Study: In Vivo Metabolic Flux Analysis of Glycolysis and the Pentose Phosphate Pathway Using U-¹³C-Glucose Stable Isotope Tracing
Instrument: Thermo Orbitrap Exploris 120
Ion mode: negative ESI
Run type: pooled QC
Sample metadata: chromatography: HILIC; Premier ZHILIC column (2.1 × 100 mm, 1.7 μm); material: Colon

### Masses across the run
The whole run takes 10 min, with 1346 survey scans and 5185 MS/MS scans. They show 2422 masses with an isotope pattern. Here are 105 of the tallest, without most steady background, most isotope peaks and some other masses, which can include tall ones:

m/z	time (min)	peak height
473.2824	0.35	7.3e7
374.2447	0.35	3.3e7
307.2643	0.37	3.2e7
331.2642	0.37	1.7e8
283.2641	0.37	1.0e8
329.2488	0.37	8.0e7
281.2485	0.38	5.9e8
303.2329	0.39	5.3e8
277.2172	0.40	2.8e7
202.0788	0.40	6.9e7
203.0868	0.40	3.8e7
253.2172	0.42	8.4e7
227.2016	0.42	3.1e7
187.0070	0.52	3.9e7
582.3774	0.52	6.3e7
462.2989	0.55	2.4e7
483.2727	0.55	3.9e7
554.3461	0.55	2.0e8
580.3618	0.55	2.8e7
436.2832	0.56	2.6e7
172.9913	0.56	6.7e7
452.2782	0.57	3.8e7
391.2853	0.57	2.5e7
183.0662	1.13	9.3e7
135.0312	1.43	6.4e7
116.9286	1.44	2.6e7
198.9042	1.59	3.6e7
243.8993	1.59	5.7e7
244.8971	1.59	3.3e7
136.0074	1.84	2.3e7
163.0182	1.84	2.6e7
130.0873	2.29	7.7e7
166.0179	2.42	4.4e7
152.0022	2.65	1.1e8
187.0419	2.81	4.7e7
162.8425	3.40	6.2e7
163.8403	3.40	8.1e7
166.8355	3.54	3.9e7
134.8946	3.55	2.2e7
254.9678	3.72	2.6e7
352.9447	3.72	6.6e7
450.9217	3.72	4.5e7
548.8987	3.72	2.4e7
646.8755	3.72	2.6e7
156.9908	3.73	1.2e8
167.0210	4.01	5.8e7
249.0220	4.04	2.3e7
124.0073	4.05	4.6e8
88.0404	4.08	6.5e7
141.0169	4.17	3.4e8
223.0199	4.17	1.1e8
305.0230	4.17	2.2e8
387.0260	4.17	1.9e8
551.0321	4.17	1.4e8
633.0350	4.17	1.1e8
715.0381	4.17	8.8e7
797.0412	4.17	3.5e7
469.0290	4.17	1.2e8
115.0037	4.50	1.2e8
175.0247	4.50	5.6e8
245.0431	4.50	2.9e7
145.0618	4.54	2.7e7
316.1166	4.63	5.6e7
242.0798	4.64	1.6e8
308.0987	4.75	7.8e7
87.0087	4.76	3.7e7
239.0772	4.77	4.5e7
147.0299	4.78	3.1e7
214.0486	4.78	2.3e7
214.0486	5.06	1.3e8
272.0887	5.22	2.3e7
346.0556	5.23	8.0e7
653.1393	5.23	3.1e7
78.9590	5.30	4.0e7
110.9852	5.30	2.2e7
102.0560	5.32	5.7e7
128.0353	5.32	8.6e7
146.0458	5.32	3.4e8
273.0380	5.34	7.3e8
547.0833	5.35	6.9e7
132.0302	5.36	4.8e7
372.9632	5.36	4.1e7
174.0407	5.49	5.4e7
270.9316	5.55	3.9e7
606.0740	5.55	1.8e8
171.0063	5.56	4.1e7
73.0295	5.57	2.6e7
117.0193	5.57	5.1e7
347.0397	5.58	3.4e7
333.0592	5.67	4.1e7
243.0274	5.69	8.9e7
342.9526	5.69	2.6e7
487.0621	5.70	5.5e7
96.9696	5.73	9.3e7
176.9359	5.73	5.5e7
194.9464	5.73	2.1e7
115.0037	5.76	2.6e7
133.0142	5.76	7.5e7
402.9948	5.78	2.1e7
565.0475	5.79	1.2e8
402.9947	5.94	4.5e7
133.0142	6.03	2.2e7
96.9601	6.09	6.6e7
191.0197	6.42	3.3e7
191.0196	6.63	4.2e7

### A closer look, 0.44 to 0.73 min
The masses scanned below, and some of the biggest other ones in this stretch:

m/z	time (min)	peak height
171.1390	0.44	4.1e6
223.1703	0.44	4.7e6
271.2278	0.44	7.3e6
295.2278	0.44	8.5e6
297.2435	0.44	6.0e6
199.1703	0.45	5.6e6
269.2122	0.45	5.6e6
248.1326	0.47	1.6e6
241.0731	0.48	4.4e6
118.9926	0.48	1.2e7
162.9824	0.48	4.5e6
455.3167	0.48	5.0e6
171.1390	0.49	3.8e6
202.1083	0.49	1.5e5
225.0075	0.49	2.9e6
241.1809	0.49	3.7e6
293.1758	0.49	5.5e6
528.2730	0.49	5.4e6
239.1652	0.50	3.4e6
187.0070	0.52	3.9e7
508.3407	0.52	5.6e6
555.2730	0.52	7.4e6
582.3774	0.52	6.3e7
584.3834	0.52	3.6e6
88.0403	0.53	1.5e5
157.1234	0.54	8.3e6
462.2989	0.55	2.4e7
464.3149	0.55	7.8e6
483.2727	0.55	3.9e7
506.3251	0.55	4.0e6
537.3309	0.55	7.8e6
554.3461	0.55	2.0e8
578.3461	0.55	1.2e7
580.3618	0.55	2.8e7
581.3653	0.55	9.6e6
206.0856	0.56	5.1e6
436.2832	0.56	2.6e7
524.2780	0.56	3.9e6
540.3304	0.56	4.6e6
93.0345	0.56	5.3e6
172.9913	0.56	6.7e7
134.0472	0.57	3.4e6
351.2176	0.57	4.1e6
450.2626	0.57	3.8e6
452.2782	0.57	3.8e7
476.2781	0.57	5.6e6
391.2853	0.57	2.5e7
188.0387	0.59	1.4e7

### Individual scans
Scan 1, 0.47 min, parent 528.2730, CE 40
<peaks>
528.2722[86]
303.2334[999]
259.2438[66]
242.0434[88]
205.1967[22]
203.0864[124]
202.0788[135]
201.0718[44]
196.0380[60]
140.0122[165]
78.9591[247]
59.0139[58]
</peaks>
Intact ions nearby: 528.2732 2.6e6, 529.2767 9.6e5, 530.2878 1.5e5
C26H43NO8P-; most likely C26H44NO8P as [M-H]-. No structure assigned. Confidence 0.86. Class: Glycerophospholipids.
Candidates for C26H44NO8P [M-H]-, with the chance of each:
- CCCCCC=CCC=CCC=CCC=CCCCC(=O)OC(COC=O)COP(=O)(O)OCCN (in silico), p=0.12
- CCCCCC=CCC=CCC=CCC=CCCCC(=O)OCC(COP(=O)(O)OCCN)OC=O (in silico), p=0.06
- not listed, p=0.82
Assigned peaks:
- 59.0139: C2H3O2-
- 78.9591: O3P-
- 140.0122: C2H7NO4P-
- 196.0380: C5H11NO5P-
- 242.0434: C6H13NO7P-
- 259.2438: C19H31-
- 303.2334: C20H31O2-
- 528.2722: precursor

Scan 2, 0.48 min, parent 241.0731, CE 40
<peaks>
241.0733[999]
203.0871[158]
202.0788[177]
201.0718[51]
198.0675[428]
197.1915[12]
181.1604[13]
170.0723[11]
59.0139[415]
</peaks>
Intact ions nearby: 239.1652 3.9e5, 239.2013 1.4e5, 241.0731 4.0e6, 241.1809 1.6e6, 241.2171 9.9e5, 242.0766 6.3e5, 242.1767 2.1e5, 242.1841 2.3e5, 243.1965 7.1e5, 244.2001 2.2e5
Likely lumichrome, Cc1cc2nc3[nH]c(=O)[nH]c(=O)c3nc2cc1C (C12H10N4O2, [M-H]-). Confidence 0.87.
Candidates for C12H10N4O2 [M-H]-, with the chance of each:
- lumichrome, Cc1cc2nc3[nH]c(=O)[nH]c(=O)c3nc2cc1C, p=0.87
- 8-benzyl-3,7-dihydropurine-2,6-dione, O=c1[nH]c(=O)c2[nH]c(Cc3ccccc3)nc2[nH]1, p=0.03
- not listed, p=0.10
Assigned peaks:
- 59.0139: C2H3O2-
- 198.0675: C11H8N3O-
- 241.0733: precursor

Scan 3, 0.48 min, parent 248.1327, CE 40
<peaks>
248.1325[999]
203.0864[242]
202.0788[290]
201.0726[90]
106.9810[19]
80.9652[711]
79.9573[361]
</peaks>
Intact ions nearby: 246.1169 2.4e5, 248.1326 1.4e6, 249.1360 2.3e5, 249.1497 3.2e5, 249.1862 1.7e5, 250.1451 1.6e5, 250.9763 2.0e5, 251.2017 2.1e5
C11H22NO3S-; most likely C11H23NO3S as [M-H]-. No structure assigned. Confidence 0.71.
Candidates for C11H23NO3S [M-H]-, with the chance of each:
- CC(C)=CCCC(C)CNCCS(=O)(=O)O, p=0.20
- CCCCCC=CCN(C)CCS(=O)(=O)O (in silico), p=0.10
- not listed, p=0.70
Assigned peaks:
- 80.9652: HO3S-
- 248.1325: precursor

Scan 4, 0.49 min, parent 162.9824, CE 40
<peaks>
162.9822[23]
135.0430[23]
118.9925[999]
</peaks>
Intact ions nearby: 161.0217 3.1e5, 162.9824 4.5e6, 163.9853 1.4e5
[M-H]- of C3HF5O2: PFPrA, O=C(O)C(F)(F)C(F)(F)F. Confidence 0.94. Class: Alkyl halides.
Candidates for C3HF5O2 [M-H]-, with the chance of each:
- PFPrA, O=C(O)C(F)(F)C(F)(F)F, p=0.94
- not listed, p=0.06
Assigned peaks:
- 118.9925: C2F5-
- 162.9822: precursor

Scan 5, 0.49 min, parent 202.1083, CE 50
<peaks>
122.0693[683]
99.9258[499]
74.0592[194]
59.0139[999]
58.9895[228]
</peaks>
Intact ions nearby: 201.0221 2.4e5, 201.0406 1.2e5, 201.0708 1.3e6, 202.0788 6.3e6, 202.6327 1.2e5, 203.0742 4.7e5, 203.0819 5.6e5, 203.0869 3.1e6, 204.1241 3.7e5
The ion is C9H16NO4-. The spectrum may be mixed.

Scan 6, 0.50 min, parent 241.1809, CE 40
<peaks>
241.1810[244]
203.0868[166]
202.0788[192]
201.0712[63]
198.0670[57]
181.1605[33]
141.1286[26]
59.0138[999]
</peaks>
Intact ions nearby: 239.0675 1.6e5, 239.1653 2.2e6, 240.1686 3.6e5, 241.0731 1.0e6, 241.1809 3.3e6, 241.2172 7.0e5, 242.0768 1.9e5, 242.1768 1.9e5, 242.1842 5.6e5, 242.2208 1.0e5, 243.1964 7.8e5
C14H25O3-; most likely C14H26O3 as [M-H]-. No structure assigned. Confidence 0.78.
Assigned peaks:
- 59.0138: C2H3O2-
- 241.1810: precursor

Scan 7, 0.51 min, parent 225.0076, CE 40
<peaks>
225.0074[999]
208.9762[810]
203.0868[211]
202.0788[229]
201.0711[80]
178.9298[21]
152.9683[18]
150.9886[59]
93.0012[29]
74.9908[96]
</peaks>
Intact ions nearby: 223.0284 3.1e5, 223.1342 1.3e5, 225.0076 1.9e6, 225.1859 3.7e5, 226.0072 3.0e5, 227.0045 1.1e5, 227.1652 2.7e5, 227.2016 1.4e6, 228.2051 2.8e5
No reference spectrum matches. Tentative formulas, best first: C6H9O7S-, score 0.22.

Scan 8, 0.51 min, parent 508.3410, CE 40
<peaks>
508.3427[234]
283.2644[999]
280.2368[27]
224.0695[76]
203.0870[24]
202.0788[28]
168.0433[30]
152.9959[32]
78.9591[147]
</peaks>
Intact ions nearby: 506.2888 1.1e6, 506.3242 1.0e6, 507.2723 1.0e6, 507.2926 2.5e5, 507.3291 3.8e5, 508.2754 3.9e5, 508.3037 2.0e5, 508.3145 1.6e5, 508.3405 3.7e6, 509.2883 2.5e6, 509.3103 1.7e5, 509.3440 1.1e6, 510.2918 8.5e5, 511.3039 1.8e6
The ion is C25H51NO7P-. Confidence 1.00.
Assigned peaks:
- 78.9591: O3P-
- 224.0695: C7H15NO5P-
- 283.2644: C18H35O2-
- 508.3427: precursor

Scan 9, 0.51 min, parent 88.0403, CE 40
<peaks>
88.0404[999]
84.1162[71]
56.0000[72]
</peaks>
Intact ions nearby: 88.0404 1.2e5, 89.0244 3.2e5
Best ion formula, uncertain: C3H6NO2-. This scan alone may not settle the call.

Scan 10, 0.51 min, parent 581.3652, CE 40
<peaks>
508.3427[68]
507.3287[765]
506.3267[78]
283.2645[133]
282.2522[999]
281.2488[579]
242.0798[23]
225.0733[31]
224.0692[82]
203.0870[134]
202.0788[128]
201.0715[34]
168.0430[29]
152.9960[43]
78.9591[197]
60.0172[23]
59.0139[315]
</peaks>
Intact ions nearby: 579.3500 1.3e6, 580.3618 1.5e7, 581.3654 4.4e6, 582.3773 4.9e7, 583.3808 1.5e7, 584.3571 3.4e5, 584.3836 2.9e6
The ion is C28H55NO9P-. The selected precursor is its M+1 isotope peak.

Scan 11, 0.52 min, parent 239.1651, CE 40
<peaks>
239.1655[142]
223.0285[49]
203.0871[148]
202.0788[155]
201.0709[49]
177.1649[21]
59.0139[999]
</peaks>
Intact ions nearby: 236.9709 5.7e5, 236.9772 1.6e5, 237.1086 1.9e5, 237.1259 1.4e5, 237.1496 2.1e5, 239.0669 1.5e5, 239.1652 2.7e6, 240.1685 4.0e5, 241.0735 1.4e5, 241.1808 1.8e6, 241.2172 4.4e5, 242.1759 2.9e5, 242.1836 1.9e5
C14H23O3-; most likely C14H24O3 as [M-H]-. No structure assigned. Confidence 0.84.
Assigned peaks:
- 59.0139: C2H3O2-
- 239.1655: precursor

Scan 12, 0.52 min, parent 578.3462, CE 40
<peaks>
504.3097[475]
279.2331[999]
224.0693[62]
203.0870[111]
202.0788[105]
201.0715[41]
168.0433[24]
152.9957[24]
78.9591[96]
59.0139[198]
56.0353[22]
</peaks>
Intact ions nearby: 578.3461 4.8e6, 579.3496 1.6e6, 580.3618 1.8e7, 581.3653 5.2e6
Best ion formula, uncertain: C28H53NO9P-. Confidence 0.90.
Assigned peaks:
- 59.0139: C2H3O2-
- 78.9591: O3P-
- 224.0693: C7H15NO5P-
- 279.2331: C18H31O2-
- 504.3097: C25H47NO7P-

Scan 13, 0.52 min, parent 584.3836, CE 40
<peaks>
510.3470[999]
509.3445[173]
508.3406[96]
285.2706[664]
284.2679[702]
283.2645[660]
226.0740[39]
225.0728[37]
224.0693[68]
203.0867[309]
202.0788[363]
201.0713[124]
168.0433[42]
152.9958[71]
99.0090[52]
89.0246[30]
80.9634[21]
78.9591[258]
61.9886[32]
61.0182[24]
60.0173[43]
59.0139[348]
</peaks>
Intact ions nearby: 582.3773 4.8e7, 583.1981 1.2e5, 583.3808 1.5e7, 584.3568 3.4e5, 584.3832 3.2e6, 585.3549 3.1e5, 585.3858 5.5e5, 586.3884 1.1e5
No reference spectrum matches. No formula scored well. By mass alone: 99.0090 C4H3O3-, 59.0139 C2H3O2-.

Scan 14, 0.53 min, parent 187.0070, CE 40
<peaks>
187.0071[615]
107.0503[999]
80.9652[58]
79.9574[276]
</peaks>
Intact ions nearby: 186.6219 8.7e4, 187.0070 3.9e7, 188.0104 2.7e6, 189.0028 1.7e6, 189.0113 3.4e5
Likely p-Cresol sulfate, Cc1ccc(OS(=O)(=O)O)cc1 (C7H8O4S, [M-H]-). Confidence 0.74.
Candidates for C7H8O4S [M-H]-, with the chance of each:
- p-Cresol sulfate, Cc1ccc(OS(=O)(=O)O)cc1, p=0.74
- o-cresol sulfate, Cc1ccccc1OS(=O)(=O)O, p=0.05
- not listed, p=0.21
Assigned peaks:
- 80.9652: HO3S-
- 107.0503: C7H7O- from *Oc1ccc(C)cc1
- 187.0071: precursor

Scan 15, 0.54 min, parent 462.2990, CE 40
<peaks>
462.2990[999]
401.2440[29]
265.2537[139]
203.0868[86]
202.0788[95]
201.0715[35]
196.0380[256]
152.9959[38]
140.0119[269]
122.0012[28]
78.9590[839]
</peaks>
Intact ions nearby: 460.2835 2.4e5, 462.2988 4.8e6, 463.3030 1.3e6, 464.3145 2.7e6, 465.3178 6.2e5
C23H45NO6P-; most likely C23H46NO6P as [M-H]-. No structure assigned. Confidence 0.99.
Assigned peaks:
- 78.9590: O3P-
- 140.0119: C2H7NO4P-
- 152.9959: C3H6O5P-
- 196.0380: C5H11NO5P-
- 265.2537: C18H33O-
- 462.2990: precursor

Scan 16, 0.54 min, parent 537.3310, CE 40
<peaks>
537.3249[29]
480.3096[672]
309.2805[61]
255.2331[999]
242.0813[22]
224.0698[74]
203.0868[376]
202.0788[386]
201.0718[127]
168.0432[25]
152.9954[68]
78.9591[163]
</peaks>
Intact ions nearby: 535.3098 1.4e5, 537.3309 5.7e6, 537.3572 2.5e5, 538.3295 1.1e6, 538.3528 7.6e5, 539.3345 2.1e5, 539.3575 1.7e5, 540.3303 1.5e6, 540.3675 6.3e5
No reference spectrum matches. Tentative formulas, best first: C25H50N2O8P-, score 0.21.

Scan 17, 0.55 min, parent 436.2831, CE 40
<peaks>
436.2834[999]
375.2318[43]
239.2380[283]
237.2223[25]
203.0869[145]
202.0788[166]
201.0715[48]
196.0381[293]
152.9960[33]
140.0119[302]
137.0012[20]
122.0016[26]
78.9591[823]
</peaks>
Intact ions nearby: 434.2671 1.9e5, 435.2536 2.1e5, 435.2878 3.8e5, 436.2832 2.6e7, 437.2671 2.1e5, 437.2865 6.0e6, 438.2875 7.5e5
The ion is C21H43NO6P-. Confidence 1.00. Class: Glycerophospholipids.
Assigned peaks:
- 78.9591: O3P-
- 140.0119: C2H7NO4P-
- 152.9960: C3H6O5P-
- 196.0381: C5H11NO5P-
- 239.2380: C16H31O-
- 375.2318: C19H36O5P-
- 436.2834: precursor

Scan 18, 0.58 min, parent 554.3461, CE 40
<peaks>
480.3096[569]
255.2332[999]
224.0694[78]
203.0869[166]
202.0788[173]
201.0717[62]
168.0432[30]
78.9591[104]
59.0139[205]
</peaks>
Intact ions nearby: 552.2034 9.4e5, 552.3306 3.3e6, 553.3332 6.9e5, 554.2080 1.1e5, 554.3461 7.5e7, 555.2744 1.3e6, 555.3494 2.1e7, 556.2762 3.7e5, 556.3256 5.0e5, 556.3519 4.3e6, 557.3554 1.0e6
The ion is C26H53NO9P-. Confidence 1.00.
Assigned peaks:
- 59.0139: C2H3O2-
- 78.9591: O3P-
- 224.0694: C7H15NO5P-
- 255.2332: C16H31O2-
- 480.3096: C23H47NO7P-

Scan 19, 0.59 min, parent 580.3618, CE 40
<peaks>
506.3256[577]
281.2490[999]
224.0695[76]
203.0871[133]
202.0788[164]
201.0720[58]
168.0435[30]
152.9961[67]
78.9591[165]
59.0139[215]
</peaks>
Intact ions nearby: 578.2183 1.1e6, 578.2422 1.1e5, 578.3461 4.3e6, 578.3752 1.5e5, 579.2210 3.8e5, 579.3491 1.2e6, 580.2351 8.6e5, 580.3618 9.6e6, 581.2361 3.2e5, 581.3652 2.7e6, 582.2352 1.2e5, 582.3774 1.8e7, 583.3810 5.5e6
The ion is C28H55NO9P-. Confidence 0.99.
Assigned peaks:
- 59.0139: C2H3O2-
- 78.9591: O3P-
- 152.9961: C3H6O5P-
- 224.0695: C7H15NO5P-
- 281.2490: C18H33O2-
- 506.3256: C25H49NO7P-

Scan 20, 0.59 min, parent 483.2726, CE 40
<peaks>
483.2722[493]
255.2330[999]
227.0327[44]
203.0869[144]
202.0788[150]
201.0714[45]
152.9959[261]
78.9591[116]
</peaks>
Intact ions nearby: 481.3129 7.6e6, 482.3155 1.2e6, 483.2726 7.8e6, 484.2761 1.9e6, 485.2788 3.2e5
[M-H]- of LPG 16:0, C22H45O9P (rule-based lipid annotation).
Assigned peaks:
- 78.9591: O3P-
- 152.9959: C3H6O5P-
- 227.0327: C6H12O7P-
- 255.2330: C16H31O2-
- 483.2722: precursor

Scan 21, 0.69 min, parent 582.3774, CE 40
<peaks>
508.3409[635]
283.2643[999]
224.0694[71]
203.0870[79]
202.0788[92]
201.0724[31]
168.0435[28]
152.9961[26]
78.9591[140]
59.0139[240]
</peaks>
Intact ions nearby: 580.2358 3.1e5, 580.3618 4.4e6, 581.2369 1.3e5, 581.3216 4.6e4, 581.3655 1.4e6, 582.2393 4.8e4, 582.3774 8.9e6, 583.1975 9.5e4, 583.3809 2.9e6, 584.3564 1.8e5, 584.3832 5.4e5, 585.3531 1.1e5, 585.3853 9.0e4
Tentative: LPC 18:0 (C26H54NO7P, [M+CH3COO]-).
Assigned peaks:
- 78.9591: O3P-
- 152.9961: C3H6O5P-
- 168.0435: C4H11NO4P-
- 224.0694: C7H15NO5P-
- 283.2643: C18H35O2-
- 508.3409: C25H51NO7P-

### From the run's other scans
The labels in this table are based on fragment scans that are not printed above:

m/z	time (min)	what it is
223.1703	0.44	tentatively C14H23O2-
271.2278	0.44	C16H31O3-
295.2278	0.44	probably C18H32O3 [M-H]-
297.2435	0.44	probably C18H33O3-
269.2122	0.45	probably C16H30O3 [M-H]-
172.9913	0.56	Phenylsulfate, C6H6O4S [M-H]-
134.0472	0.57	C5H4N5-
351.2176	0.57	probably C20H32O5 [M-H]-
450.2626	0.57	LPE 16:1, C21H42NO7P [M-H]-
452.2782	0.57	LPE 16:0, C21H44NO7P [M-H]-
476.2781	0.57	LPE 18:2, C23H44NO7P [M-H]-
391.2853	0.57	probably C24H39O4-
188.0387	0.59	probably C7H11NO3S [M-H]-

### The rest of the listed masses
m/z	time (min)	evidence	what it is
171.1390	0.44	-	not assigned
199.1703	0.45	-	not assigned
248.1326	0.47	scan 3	probably C11H23NO3S [M-H]-
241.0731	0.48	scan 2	likely lumichrome, C12H10N4O2 [M-H]-
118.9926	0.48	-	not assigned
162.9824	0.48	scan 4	PFPrA, C3HF5O2 [M-H]-
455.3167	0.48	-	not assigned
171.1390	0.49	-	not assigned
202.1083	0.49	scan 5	probably C9H16NO4- (the spectrum may be mixed)
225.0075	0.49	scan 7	not assigned
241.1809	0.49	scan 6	probably C14H26O3 [M-H]-
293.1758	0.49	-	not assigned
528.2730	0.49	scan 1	probably C26H44NO8P [M-H]-
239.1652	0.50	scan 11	probably C14H24O3 [M-H]-
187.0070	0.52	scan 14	likely p-Cresol sulfate, C7H8O4S [M-H]-
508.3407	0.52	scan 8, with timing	C25H51NO7P-, probably an in-source fragment of the molecule that gives 582.3774 (tentatively LPC 18:0 or an isomer)
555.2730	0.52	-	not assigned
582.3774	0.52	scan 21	tentatively LPC 18:0 or an isomer, C26H54NO7P [M+CH3COO]-
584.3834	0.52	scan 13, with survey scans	probably an isotope peak of 582.3774
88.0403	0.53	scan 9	tentatively C3H6NO2-
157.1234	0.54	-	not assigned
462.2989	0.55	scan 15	probably C23H46NO6P [M-H]-
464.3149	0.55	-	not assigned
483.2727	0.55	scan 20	LPG 16:0, C22H45O9P [M-H]-
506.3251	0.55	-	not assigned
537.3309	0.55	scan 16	not assigned
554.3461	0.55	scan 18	C26H53NO9P-
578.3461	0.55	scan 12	tentatively C28H53NO9P-
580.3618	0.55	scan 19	C28H55NO9P-
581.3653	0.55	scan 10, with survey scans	probably an isotope peak of 580.3618
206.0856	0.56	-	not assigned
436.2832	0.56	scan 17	C21H43NO6P-
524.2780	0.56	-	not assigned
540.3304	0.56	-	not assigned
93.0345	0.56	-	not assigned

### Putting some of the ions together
- At 0.52 min, 2 masses probably come from one molecule, tentatively LPC 18:0 or an isomer (C26H54NO7P): 582.3774 [M+CH3COO]- and 508.3407 fragment.